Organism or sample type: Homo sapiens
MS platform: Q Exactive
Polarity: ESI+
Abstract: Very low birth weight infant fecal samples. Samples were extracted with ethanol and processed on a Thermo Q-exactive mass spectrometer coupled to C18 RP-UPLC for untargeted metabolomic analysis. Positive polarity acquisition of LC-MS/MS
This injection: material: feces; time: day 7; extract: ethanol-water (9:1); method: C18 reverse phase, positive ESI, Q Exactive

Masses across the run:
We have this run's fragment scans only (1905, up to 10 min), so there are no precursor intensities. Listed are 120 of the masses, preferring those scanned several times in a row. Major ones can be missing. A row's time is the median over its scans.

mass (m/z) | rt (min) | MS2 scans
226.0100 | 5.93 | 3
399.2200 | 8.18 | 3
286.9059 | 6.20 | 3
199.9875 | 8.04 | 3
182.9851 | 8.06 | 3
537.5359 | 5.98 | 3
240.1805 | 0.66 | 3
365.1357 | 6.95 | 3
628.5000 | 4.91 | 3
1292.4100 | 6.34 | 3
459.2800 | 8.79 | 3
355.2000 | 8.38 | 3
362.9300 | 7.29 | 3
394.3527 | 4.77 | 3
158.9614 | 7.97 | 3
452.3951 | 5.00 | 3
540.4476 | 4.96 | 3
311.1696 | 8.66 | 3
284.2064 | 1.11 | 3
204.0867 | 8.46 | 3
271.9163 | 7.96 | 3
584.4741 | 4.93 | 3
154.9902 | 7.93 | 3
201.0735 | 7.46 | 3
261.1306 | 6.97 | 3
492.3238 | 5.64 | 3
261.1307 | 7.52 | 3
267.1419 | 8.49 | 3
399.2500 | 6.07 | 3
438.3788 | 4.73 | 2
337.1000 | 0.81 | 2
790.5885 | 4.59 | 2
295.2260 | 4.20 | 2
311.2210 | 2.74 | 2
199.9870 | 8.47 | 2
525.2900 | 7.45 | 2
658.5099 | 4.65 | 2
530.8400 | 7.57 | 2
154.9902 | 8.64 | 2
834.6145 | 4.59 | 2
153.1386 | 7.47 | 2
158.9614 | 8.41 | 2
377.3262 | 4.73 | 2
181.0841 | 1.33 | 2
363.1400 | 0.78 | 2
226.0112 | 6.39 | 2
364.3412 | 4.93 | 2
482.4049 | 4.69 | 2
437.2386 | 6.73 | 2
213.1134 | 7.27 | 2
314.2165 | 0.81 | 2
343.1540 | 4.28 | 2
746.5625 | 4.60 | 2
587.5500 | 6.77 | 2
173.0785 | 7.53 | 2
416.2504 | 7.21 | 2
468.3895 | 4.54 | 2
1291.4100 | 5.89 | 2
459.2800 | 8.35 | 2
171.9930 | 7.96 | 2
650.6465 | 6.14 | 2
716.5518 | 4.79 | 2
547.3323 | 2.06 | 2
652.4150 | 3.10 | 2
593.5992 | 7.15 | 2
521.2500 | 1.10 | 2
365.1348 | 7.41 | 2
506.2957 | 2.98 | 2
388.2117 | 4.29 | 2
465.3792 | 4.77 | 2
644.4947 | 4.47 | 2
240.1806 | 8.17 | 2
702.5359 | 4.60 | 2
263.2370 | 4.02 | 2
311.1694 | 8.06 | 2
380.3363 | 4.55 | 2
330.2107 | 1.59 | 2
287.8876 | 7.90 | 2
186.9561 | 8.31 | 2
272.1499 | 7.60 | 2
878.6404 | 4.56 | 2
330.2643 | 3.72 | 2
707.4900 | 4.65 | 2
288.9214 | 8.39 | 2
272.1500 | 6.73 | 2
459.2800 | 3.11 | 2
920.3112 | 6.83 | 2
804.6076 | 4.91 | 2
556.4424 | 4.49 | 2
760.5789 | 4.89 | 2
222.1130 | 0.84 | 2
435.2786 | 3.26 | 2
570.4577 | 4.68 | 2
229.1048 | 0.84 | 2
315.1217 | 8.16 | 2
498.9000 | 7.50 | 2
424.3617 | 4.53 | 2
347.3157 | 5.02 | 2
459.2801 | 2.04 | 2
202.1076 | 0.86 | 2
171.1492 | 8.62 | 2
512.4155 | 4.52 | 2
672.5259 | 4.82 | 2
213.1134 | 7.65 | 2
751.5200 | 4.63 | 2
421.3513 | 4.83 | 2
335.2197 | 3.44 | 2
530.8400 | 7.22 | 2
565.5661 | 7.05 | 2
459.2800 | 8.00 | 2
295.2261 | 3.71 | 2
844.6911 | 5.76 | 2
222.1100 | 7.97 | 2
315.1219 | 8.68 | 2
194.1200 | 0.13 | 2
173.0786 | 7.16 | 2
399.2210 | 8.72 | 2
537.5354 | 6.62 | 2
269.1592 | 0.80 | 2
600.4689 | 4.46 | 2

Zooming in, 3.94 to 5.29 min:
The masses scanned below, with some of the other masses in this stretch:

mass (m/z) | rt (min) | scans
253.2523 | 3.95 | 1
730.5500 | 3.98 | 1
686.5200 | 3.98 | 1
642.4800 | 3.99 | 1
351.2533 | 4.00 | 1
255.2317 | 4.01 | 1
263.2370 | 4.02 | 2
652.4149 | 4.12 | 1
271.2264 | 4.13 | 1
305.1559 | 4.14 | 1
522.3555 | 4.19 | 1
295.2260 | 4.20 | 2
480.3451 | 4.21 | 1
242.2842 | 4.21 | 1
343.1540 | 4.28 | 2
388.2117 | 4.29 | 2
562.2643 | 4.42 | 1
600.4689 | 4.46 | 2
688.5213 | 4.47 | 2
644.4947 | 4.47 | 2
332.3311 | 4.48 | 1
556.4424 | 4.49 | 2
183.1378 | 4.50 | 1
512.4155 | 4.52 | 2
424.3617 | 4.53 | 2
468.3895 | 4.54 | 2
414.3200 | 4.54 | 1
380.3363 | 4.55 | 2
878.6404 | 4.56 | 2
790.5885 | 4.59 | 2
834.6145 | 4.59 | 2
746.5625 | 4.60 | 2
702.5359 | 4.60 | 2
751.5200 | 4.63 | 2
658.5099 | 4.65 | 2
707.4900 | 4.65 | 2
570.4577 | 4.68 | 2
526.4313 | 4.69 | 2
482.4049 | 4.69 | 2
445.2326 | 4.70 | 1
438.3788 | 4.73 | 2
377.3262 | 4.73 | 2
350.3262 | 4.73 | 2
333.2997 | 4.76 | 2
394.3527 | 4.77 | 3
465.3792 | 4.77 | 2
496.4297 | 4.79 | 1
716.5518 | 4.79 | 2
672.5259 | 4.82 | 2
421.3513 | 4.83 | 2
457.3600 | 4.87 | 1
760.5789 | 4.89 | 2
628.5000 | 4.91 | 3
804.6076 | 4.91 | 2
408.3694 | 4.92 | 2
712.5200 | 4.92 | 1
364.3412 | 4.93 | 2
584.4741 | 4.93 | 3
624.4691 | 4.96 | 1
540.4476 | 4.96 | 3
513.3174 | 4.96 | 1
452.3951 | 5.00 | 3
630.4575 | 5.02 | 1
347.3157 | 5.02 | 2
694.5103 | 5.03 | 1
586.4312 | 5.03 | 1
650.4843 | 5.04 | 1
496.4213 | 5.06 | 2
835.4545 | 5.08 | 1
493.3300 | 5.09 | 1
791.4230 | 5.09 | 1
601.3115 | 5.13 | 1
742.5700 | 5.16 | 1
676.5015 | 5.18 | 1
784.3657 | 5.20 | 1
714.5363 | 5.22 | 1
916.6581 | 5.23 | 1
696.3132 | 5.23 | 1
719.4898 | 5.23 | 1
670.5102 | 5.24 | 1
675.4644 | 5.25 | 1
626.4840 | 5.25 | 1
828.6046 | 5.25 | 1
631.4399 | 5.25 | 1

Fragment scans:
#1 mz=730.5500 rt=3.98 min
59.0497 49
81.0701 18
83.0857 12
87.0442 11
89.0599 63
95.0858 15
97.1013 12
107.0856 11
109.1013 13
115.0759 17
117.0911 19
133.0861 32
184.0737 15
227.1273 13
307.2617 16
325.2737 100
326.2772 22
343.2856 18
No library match. Formula candidates: C40H76NO10+ 0.18. Small ions: 115.0759 C6H11O2+, 109.1013 C8H13+, 107.0856 C8H11+, 97.1013 C7H13+, 95.0858 C7H11+, 89.0599 C4H9O2+, 87.0442 C4H7O2+, 83.0857 C6H11+, 81.0701 C6H9+, 59.0497 C3H7O+.

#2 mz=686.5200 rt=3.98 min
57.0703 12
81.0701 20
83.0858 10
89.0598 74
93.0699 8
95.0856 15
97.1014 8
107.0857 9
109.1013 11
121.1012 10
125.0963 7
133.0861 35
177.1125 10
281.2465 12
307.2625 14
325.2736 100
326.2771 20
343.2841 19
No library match. Formula candidates: C38H72NO9+ 0.49. Small ions: 121.1012 C9H13+, 109.1013 C8H13+, 107.0857 C8H11+, 97.1014 C7H13+, 95.0856 C7H11+, 93.0699 C7H9+, 89.0598 C4H9O2+, 83.0858 C6H11+, 81.0701 C6H9+, 57.0703 C4H9+.

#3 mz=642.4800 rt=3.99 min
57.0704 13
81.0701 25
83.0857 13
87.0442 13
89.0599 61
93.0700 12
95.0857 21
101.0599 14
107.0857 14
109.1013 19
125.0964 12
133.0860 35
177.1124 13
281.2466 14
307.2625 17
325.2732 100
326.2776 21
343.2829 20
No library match. No confident formula. Small ions: 109.1013 C8H13+, 107.0857 C8H11+, 95.0857 C7H11+, 93.0700 C7H9+, 89.0599 C4H9O2+, 87.0442 C4H7O2+, 83.0857 C6H11+, 81.0701 C6H9+, 57.0704 C4H9+.

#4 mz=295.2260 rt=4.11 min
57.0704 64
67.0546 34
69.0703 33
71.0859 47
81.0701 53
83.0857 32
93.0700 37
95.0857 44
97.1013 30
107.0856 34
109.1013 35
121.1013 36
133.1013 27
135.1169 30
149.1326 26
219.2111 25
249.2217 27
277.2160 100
Composition C18H31O3+; not identified further. Confidence 0.99.
Peak formulas, by exact mass:
57.0704 C4H9+
67.0546 C5H7+
69.0703 C5H9+
71.0859 C5H11+
81.0701 C6H9+
83.0857 C6H11+
93.0700 C7H9+
95.0857 C7H11+
97.1013 C7H13+
107.0856 C8H11+
109.1013 C8H13+
121.1013 C9H13+
135.1169 C10H15+
149.1326 C11H17+
219.2111 C16H27+ loss of C2H4O3
249.2217 C17H29O+ loss of CH2O2
277.2160 C18H29O2+ loss of H2O

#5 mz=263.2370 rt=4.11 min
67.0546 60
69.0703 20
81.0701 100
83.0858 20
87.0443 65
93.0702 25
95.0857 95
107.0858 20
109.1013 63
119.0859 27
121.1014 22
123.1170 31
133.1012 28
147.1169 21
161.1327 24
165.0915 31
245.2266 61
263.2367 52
Composition C18H31O+; not identified further. Confidence 1.00. Class: Fatty Acyls.
Peak formulas, by exact mass:
67.0546 C5H7+
69.0703 C5H9+
81.0701 C6H9+
83.0858 C6H11+
93.0702 C7H9+
95.0857 C7H11+
107.0858 C8H11+
109.1013 C8H13+
119.0859 C9H11+
121.1014 C9H13+
123.1170 C9H15+
147.1169 C11H15+
161.1327 C12H17+
245.2266 C18H29+ loss of H2O
263.2367 precursor

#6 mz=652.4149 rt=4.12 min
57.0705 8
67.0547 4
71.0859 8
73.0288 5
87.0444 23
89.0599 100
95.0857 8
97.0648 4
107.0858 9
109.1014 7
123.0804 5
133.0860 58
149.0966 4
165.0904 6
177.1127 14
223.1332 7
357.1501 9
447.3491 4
[M+NH4]+ of C28H58O15; probably HO-PEG14-OH, OCCOCCOCCOCCOCCOCCOCCOCCOCCOCCOCCOCCOCCOCCO or a near isomer. Confidence 0.77.
Peak formulas, by exact mass:
57.0705 C4H9+
71.0859 C5H11+
73.0288 C3H5O2+
87.0444 C4H7O2+
89.0599 C4H9O2+
95.0857 C7H11+
107.0858 C8H11+
109.1014 C8H13+
123.0804 C8H11O+
149.0966 C10H13O+
165.0904 C10H13O2+
177.1127 C8H17O4+
223.1332 C13H19O3+
Chance of each structure for C28H58O15 [M+NH4]+:
HO-PEG14-OH, OCCOCCOCCOCCOCCOCCOCCOCCOCCOCCOCCOCCOCCOCCO: 28%
none of these: 72%

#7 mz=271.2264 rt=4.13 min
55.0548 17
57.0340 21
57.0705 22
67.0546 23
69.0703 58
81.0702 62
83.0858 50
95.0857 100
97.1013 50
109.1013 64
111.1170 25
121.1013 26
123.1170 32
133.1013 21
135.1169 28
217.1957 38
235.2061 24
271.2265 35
Level 3: related to FA 18:2;O, with -C2H2 (-26.0157 Da). So [M+H]+ of C16H30O3. Reads as C2H2 fewer. The scaffold is a hypothesis.
Peak formulas, by exact mass:
55.0548 C4H7+
57.0340 C3H5O+
57.0705 C4H9+
67.0546 C5H7+
69.0703 C5H9+
81.0702 C6H9+
83.0858 C6H11+
95.0857 C7H11+
97.1013 C7H13+
109.1013 C8H13+
111.1170 C8H15+
121.1013 C9H13+
123.1170 C9H15+
135.1169 C10H15+
217.1957 C16H25+ loss of 3 H2O
235.2061 C16H27O+ loss of 2 H2O
271.2265 precursor

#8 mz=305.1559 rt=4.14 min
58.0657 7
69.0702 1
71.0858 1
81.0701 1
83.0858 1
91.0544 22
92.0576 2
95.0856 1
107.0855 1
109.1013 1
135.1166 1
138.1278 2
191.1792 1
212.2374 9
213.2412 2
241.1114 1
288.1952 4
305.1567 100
[M+Na]+ of C12H26O7; best candidate, uncertain: Hexaethylene glycol, OCCOCCOCCOCCOCCOCCO. This ion alone may not settle the call. Confidence 0.69.
Peak formulas, by exact mass:
71.0858 C5H11+
81.0701 C6H9+
91.0544 C7H7+
95.0856 C7H11+
109.1013 C8H13+
305.1567 precursor

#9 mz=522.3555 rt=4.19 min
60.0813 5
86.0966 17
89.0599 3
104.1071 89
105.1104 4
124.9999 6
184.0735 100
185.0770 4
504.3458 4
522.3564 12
lysophosphatidylcholine; LPC 18:1; C26H52NO7P; [M+H]+. The chain is known only by its carbons and double bonds.
Peak formulas, by exact mass:
60.0813 C3H10N+
86.0966 C5H12N+
104.1071 C5H14NO+
124.9999 C2H6O4P+
184.0735 C5H15NO4P+
504.3458 C26H51NO6P+ loss of H2O
522.3564 precursor

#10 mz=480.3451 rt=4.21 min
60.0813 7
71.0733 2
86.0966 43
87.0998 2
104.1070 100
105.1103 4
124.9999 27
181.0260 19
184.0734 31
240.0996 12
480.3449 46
Composition C24H51NO6P+; not identified further. Confidence 1.00. Class: Glycerophospholipids.
Peak formulas, by exact mass:
60.0813 C3H10N+
86.0966 C5H12N+
104.1070 C5H14NO+
124.9999 C2H6O4P+
181.0260 C5H10O5P+
184.0734 C5H15NO4P+
240.0996 C8H19NO5P+
480.3449 precursor

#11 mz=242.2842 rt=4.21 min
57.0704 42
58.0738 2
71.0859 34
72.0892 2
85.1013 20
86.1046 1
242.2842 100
Composition C16H36N+; not identified further. Confidence 1.00. Class: Organonitrogen compounds.
Peak formulas, by exact mass:
57.0704 C4H9+
71.0859 C5H11+
85.1013 C6H13+
242.2842 precursor

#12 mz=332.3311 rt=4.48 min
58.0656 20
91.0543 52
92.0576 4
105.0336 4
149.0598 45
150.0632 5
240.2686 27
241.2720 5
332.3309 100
Composition C23H42N+; not identified further. Confidence 1.00. Class: Benzene and substituted derivatives.
Peak formulas, by exact mass:
58.0656 C3H8N+
91.0543 C7H7+
240.2686 C16H34N+ loss of C7H8
332.3309 precursor

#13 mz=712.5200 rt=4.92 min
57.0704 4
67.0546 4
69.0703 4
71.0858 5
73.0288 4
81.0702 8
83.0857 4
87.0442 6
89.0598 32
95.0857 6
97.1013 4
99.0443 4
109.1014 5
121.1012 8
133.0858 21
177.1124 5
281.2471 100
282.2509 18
Ion C36H74NO12+, likely [M+NH4]+ of C36H70O12; structure open. Confidence 0.93. Class: Fatty Acyls.
Peak formulas, by exact mass:
57.0704 C4H9+
67.0546 C5H7+
69.0703 C5H9+
71.0858 C5H11+
73.0288 C3H5O2+
81.0702 C6H9+
87.0442 C4H7O2+
89.0598 C4H9O2+
95.0857 C7H11+
109.1014 C8H13+
121.1012 C9H13+
177.1124 C8H17O4+
281.2471 C18H33O2+
Chance of each structure for C36H70O12 [M+NH4]+:
CCCCCCC(O)CC=CCCCCCCCC(=O)OCCOCCOCCOCCOCCOCCOCCOCCOCCO (in silico): 7%
CCCCCCC=CCCCCCCCC(=O)OCCOCCOCCOCCOCCOCCOCCOCCOCCOCCO (in silico): 3%
none of these: 90%

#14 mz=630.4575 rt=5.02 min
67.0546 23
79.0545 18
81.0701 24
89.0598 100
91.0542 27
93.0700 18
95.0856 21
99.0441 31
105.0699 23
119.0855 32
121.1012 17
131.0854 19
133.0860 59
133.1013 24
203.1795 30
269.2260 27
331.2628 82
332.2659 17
Ion C34H64NO9+, likely [M+NH4]+ of C34H60O9; structure open. Confidence 0.96.
Peak formulas, by exact mass:
67.0546 C5H7+
79.0545 C6H7+
81.0701 C6H9+
91.0542 C7H7+
93.0700 C7H9+
95.0856 C7H11+
99.0441 C5H7O2+
105.0699 C8H9+
119.0855 C9H11+
121.1012 C9H13+
131.0854 C10H11+
203.1795 C15H23+
269.2260 C20H29+
331.2628 C22H35O2+
Chance of each structure for C34H60O9 [M+NH4]+:
CCCCCC=CCC=CCC=CCC=CCCCC(=O)OCCOCCOCCOCCOCCOCCOCCO (in silico): 18%
none of these: 82%

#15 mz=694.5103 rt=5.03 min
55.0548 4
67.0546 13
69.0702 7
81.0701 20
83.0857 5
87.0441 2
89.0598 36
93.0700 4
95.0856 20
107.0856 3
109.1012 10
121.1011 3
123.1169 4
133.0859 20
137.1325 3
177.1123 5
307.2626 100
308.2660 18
Ion C36H72NO11+, likely [M+NH4]+ of C36H68O11; structure open. Confidence 0.91. Class: Fatty Acyls.
Peak formulas, by exact mass:
67.0546 C5H7+
69.0702 C5H9+
81.0701 C6H9+
83.0857 C6H11+
89.0598 C4H9O2+
95.0856 C7H11+
109.1012 C8H13+
123.1169 C9H15+
177.1123 C8H17O4+
307.2626 C20H35O2+
Chance of each structure for C36H68O11 [M+NH4]+:
CCCCCC=CCC=CCCCCCCCC(=O)OCCOCCOCCOCCOCCOCCOCCOCCOCCO (in silico): 22%
none of these: 78%

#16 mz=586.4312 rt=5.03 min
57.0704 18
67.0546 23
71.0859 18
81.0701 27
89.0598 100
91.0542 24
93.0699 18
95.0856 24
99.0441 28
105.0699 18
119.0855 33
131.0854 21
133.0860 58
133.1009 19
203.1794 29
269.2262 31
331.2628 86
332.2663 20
Ion formula probably C32H60NO8+. This spectrum alone may not be enough to confirm it. Confidence 0.56.
Peak formulas, by exact mass:
57.0704 C4H9+
67.0546 C5H7+
71.0859 C5H11+
81.0701 C6H9+
91.0542 C7H7+
93.0699 C7H9+
95.0856 C7H11+
99.0441 C5H7O2+
105.0699 C8H9+
119.0855 C9H11+
131.0854 C10H11+
203.1794 C15H23+
269.2262 C20H29+

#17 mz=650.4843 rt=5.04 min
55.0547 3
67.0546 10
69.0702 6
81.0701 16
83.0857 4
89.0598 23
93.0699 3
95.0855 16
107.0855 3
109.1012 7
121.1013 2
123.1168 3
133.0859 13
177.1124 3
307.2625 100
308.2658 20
Ion C34H68NO10+, likely [M+NH4]+ of C34H64O10; structure open. Confidence 0.93. Class: Fatty Acyls.
Peak formulas, by exact mass:
67.0546 C5H7+
69.0702 C5H9+
81.0701 C6H9+
95.0855 C7H11+
109.1012 C8H13+
307.2625 C20H35O2+
Chance of each structure for C34H64O10 [M+NH4]+:
CCCCCC=CCC=CCCCCCCCC(=O)OCCOCCOCCOCCOCCOCCOCCOCCO (in silico): 19%
none of these: 81%

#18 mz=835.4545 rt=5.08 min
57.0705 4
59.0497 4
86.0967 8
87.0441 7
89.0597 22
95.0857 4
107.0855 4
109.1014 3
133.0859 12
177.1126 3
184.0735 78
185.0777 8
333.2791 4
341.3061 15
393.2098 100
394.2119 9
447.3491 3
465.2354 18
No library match. No confident formula. Small ions: 89.0597 C4H9O2+, 87.0441 C4H7O2+, 86.0967 C5H12N+.

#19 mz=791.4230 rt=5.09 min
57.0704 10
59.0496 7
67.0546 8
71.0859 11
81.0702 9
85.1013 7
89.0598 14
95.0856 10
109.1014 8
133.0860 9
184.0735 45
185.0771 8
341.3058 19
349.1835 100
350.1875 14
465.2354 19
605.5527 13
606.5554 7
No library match. No confident formula. Small ions: 109.1014 C8H13+, 95.0856 C7H11+, 89.0598 C4H9O2+, 85.1013 C6H13+, 81.0702 C6H9+, 71.0859 C5H11+, 67.0546 C5H7+, 59.0496 C3H7O+, 57.0704 C4H9+.

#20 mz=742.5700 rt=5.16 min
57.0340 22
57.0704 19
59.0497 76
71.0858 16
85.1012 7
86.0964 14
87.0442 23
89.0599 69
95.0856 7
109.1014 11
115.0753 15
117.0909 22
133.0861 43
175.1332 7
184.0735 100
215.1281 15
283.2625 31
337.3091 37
[M+H]+ of PC O-34:3, C42H80NO7P (rule-based lipid annotation).
Peak formulas, by exact mass:
57.0340 C3H5O+
57.0704 C4H9+
59.0497 C3H7O+
71.0858 C5H11+
85.1012 C6H13+
86.0964 C5H12N+
87.0442 C4H7O2+
95.0856 C7H11+
109.1014 C8H13+
115.0753 C6H11O2+
117.0909 C6H13O2+
175.1332 C9H19O3+
184.0735 C5H15NO4P+
215.1281 C11H19O4+
283.2625 C18H35O2+
337.3091 C22H41O2+

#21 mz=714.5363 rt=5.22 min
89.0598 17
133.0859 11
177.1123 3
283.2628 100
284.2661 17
[M+NH4]+ of C36H72O12; probably CCCCCCCCCCCCCCCC(=O)OCCOCCOCCOCCOCCOCCOCCOCCOCCOCCO or a near isomer. Confidence 0.74. Class: Fatty Acyls.
Peak formulas, by exact mass:
89.0598 C4H9O2+
283.2628 C18H35O2+

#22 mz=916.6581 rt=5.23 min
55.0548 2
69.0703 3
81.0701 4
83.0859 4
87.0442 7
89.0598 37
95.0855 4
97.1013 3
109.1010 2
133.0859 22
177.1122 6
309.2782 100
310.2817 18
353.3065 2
[M+NH4]+ of C46H90O16; probably CCCCCCCCC=CCCCCCCCC(=O)OCCOCCOCCOCCOCCOCCOCCOCCOCCOCCOCCOCCOCCOCCO or a near isomer. Confidence 0.74.
Peak formulas, by exact mass:
87.0442 C4H7O2+
89.0598 C4H9O2+
95.0855 C7H11+
177.1122 C8H17O4+
309.2782 C20H37O2+

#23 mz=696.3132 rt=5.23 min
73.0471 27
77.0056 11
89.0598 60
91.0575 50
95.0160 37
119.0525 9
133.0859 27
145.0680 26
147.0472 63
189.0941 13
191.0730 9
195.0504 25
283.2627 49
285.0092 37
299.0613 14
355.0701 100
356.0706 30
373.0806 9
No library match. No confident formula. Small ions: 89.0598 C4H9O2+.

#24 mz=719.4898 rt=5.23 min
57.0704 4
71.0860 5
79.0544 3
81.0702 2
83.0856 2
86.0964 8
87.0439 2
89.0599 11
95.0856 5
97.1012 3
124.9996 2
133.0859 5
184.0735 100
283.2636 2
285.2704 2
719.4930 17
Comes out with scan 21, and the two masses fit one molecule, C36H72O12, as [M+NH4]+ there and [M+Na]+ here. Without that clue: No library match. No confident formula. Small ions: 95.0856 C7H11+, 89.0599 C4H9O2+, 86.0964 C5H12N+, 71.0860 C5H11+.

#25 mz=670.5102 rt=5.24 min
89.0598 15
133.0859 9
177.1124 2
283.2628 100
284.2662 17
[M+NH4]+ of C34H68O11; probably CCCCCCCCCCCCCCCC(=O)OCCOCCOCCOCCOCCOCCOCCOCCOCCO or a near isomer. Confidence 0.71. Class: Fatty Acyls.
Peak formulas, by exact mass:
89.0598 C4H9O2+
283.2628 C18H35O2+

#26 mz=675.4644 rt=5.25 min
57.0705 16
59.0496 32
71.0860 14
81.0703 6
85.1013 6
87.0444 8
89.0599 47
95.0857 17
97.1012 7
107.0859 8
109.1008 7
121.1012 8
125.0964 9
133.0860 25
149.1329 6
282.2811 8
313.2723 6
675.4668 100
Comes out with scan 25, and the two masses fit one molecule, C34H68O11, as [M+NH4]+ there and [M+Na]+ here. So this ion is probably C34H68NaO11+.
Peak formulas, by exact mass:
57.0705 C4H9+
59.0496 C3H7O+
71.0860 C5H11+
81.0703 C6H9+
85.1013 C6H13+
87.0444 C4H7O2+
89.0599 C4H9O2+
95.0857 C7H11+
97.1012 C7H13+
107.0859 C8H11+
109.1008 C8H13+
121.1012 C9H13+
125.0964 C8H13O+
149.1329 C11H17+
313.2723 C19H37O3+
675.4668 precursor

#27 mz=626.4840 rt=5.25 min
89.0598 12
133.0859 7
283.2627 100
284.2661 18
[M+NH4]+ of C32H64O10; probably CCCCCCCCCCCCCCCC(=O)OCCOCCOCCOCCOCCOCCOCCOCCO or a near isomer. Confidence 0.79. Class: Fatty Acyls.
Peak formulas, by exact mass:
89.0598 C4H9O2+
283.2627 C18H35O2+

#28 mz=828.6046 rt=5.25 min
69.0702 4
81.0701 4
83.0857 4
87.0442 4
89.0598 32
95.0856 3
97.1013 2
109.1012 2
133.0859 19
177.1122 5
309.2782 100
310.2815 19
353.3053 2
Tentatively CCCCCCCCC=CCCCCCCCC(=O)OCCOCCOCCOCCOCCOCCOCCOCCOCCOCCOCCOCCO or a related isomer (C42H82O14, [M+NH4]+). Confidence 0.69.
Peak formulas, by exact mass:
69.0702 C5H9+
89.0598 C4H9O2+
177.1122 C8H17O4+
309.2782 C20H37O2+

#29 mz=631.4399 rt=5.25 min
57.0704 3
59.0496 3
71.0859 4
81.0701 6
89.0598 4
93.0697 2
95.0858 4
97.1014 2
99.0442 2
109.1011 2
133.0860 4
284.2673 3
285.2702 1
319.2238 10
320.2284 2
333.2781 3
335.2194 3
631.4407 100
Appears at about the same time as scan 27, and the two masses fit one molecule, C32H64O10, as [M+NH4]+ there and [M+Na]+ here. [M+Na]+ of C32H64O10; probably CCCCCCCCCCCCCCCC(=O)OCCOCCOCCOCCOCCOCCOCCOCCO or a near isomer. Confidence 0.74. Class: Fatty Acyls. This ion alone may not settle the call.
Peak formulas, by exact mass:
57.0704 C4H9+
59.0496 C3H7O+
71.0859 C5H11+
81.0701 C6H9+
89.0598 C4H9O2+
93.0697 C7H9+
95.0858 C7H11+
97.1014 C7H13+
99.0442 C5H7O2+
109.1011 C8H13+
631.4407 precursor

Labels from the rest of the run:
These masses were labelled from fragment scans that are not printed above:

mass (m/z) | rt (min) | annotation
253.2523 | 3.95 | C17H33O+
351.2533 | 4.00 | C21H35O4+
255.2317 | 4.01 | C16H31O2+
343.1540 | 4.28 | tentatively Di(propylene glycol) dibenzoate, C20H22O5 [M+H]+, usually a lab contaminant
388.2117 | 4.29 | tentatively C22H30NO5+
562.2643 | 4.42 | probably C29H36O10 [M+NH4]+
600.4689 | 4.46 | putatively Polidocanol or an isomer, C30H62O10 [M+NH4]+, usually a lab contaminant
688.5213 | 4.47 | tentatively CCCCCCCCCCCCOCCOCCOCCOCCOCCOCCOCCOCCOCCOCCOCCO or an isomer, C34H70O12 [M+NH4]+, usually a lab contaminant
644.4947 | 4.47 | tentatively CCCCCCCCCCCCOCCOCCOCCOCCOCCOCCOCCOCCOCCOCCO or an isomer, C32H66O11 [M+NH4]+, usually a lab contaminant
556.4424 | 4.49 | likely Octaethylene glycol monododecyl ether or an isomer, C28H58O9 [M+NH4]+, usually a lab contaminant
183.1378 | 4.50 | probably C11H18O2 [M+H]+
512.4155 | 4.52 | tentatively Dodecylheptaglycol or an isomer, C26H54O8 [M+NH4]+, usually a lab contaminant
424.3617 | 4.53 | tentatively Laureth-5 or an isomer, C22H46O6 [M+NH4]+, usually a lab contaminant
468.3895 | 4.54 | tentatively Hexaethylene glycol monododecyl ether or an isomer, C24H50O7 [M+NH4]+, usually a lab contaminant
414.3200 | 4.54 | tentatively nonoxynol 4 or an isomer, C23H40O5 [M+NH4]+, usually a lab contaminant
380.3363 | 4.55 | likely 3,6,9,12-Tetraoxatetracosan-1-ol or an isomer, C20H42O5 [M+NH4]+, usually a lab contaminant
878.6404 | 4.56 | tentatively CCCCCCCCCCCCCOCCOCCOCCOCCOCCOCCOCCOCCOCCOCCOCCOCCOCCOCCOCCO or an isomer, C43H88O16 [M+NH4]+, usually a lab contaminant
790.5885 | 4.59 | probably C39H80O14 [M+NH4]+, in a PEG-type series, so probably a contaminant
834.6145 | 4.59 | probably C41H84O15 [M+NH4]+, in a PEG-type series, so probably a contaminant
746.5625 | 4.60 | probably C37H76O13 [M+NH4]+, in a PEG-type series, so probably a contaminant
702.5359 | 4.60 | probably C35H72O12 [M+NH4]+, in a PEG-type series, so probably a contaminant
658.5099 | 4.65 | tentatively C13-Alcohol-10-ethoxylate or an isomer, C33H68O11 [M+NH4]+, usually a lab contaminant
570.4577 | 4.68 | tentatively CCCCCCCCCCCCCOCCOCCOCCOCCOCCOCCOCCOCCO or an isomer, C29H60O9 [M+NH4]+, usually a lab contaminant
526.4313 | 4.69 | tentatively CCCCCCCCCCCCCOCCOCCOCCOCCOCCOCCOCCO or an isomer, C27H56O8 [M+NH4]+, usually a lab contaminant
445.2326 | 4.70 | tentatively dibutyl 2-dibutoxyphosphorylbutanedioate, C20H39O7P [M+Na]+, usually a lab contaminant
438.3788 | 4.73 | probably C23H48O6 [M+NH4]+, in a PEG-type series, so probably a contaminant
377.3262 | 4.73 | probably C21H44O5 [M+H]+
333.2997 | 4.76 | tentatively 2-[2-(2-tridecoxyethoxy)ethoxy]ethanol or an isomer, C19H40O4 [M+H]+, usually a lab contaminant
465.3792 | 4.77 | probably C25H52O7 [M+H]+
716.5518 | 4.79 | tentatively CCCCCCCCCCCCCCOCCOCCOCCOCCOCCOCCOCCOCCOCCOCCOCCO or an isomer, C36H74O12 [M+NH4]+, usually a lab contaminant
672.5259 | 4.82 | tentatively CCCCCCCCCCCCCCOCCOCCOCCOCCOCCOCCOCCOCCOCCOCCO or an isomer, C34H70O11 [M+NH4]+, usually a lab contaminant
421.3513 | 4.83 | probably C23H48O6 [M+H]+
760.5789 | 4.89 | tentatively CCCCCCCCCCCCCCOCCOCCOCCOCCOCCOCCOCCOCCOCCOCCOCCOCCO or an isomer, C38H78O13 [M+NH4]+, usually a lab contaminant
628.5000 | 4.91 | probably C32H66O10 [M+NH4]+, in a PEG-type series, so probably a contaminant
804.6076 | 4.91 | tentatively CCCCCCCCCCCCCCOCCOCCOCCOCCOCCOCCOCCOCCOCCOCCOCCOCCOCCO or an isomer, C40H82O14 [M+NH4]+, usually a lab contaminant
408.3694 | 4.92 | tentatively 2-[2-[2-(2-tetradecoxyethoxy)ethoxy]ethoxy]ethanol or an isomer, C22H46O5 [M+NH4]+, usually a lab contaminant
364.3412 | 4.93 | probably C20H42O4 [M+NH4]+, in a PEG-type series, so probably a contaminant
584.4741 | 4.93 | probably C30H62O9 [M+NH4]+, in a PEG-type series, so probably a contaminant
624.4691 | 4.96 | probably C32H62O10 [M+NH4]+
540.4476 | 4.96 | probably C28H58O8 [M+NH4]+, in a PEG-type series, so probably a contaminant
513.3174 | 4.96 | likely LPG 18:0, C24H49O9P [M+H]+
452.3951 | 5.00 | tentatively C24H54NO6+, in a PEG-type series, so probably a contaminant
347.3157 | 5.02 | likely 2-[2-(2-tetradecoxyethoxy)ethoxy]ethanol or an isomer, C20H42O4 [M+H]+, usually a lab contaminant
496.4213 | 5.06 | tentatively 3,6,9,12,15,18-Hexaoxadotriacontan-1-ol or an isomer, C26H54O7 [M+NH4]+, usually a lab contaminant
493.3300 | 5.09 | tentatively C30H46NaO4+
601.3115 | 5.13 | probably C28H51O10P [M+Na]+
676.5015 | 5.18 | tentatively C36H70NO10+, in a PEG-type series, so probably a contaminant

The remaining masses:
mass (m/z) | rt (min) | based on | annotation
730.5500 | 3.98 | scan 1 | unknown
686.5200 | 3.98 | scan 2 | unknown
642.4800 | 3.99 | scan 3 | unknown
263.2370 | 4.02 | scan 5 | C18H31O+
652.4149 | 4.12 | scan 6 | likely HO-PEG14-OH or an isomer, C28H58O15 [M+NH4]+, usually a lab contaminant
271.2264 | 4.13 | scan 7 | probably C16H30O3 [M+H]+
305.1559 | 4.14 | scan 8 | tentatively Hexaethylene glycol, C12H26O7 [M+Na]+, usually a lab contaminant
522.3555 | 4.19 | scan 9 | LPC 18:1, C26H52NO7P [M+H]+
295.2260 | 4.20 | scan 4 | C18H31O3+
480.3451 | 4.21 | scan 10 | C24H51NO6P+
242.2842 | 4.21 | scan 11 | C16H36N+
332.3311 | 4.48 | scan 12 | C23H42N+
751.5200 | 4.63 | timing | probably [M+Na]+ of the molecule that gives 746.5625 (C37H76O13), in a PEG-type series, so probably a contaminant
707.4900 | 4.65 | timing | probably [M+Na]+ of the molecule that gives 702.5359 (C35H72O12), in a PEG-type series, so probably a contaminant
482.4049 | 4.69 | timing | probably [M+NH4]+ of the molecule that gives 465.3792 (C25H52O7)
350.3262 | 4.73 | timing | probably [M+NH4]+ of the molecule that gives 333.2997 (tentatively 2-[2-(2-tridecoxyethoxy)ethoxy]ethanol or an isomer), usually a lab contaminant
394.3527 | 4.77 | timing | probably [M+NH4]+ of the molecule that gives 377.3262 (C21H44O5)
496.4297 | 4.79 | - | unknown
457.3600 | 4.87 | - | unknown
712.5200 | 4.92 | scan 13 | probably C36H70O12 [M+NH4]+
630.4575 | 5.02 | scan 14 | probably C34H60O9 [M+NH4]+
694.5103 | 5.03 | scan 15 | probably C36H68O11 [M+NH4]+, in a PEG-type series, so probably a contaminant
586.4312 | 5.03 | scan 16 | tentatively C32H60NO8+
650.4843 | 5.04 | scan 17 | probably C34H64O10 [M+NH4]+, in a PEG-type series, so probably a contaminant
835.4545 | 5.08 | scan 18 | unknown
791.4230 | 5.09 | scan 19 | unknown
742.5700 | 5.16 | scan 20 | PC O-34:3, C42H80NO7P [M+H]+
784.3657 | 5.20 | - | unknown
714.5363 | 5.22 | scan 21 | likely CCCCCCCCCCCCCCCC(=O)OCCOCCOCCOCCOCCOCCOCCOCCOCCOCCO or an isomer, C36H72O12 [M+NH4]+, usually a lab contaminant
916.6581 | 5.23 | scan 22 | likely CCCCCCCCC=CCCCCCCCC(=O)OCCOCCOCCOCCOCCOCCOCCOCCOCCOCCOCCOCCOCCOCCO or an isomer, C46H90O16 [M+NH4]+, usually a lab contaminant
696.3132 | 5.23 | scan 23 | unknown
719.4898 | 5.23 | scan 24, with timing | probably [M+Na]+ of the molecule that gives 714.5363 (C36H72O12), usually a lab contaminant
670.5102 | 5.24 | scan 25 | likely CCCCCCCCCCCCCCCC(=O)OCCOCCOCCOCCOCCOCCOCCOCCOCCO or an isomer, C34H68O11 [M+NH4]+, usually a lab contaminant
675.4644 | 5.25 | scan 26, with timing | probably [M+Na]+ of the molecule that gives 670.5102 (C34H68O11), usually a lab contaminant
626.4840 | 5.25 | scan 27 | likely CCCCCCCCCCCCCCCC(=O)OCCOCCOCCOCCOCCOCCOCCOCCO or an isomer, C32H64O10 [M+NH4]+, usually a lab contaminant
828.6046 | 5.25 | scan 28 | tentatively CCCCCCCCC=CCCCCCCCC(=O)OCCOCCOCCOCCOCCOCCOCCOCCOCCOCCOCCOCCO or an isomer, C42H82O14 [M+NH4]+, usually a lab contaminant
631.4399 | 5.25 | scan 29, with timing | probably [M+Na]+ of the molecule that gives 626.4840 (C32H64O10), usually a lab contaminant

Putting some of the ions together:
- At 4.60 min, 2 masses probably come from one molecule, C37H76O13, in a PEG-type series, so probably a contaminant: 746.5625 [M+NH4]+ and 751.5200 [M+Na]+.
- At 4.60 min, 2 masses probably come from one molecule, C35H72O12, in a PEG-type series, so probably a contaminant: 702.5359 [M+NH4]+ and 707.4900 [M+Na]+.
- At 4.73 min, 2 masses probably come from one molecule, C21H44O5: 377.3262 [M+H]+ and 394.3527 [M+NH4]+.
- At 4.76 min, 2 masses probably come from one molecule, tentatively 2-[2-(2-tridecoxyethoxy)ethoxy]ethanol or an isomer (C19H40O4), usually a lab contaminant: 333.2997 [M+H]+ and 350.3262 [M+NH4]+.
- At 4.77 min, 2 masses probably come from one molecule, C25H52O7: 465.3792 [M+H]+ and 482.4049 [M+NH4]+.
- At 5.22 min, 2 masses probably come from one molecule, likely CCCCCCCCCCCCCCCC(=O)OCCOCCOCCOCCOCCOCCOCCOCCOCCOCCO or an isomer (C36H72O12), usually a lab contaminant: 714.5363 [M+NH4]+ and 719.4898 [M+Na]+.
- At 5.24 min, 2 masses probably come from one molecule, likely CCCCCCCCCCCCCCCC(=O)OCCOCCOCCOCCOCCOCCOCCOCCOCCO or an isomer (C34H68O11), usually a lab contaminant: 670.5102 [M+NH4]+ and 675.4644 [M+Na]+.
- At 5.25 min, 2 masses probably come from one molecule, likely CCCCCCCCCCCCCCCC(=O)OCCOCCOCCOCCOCCOCCOCCOCCO or an isomer (C32H64O10), usually a lab contaminant: 626.4840 [M+NH4]+ and 631.4399 [M+Na]+.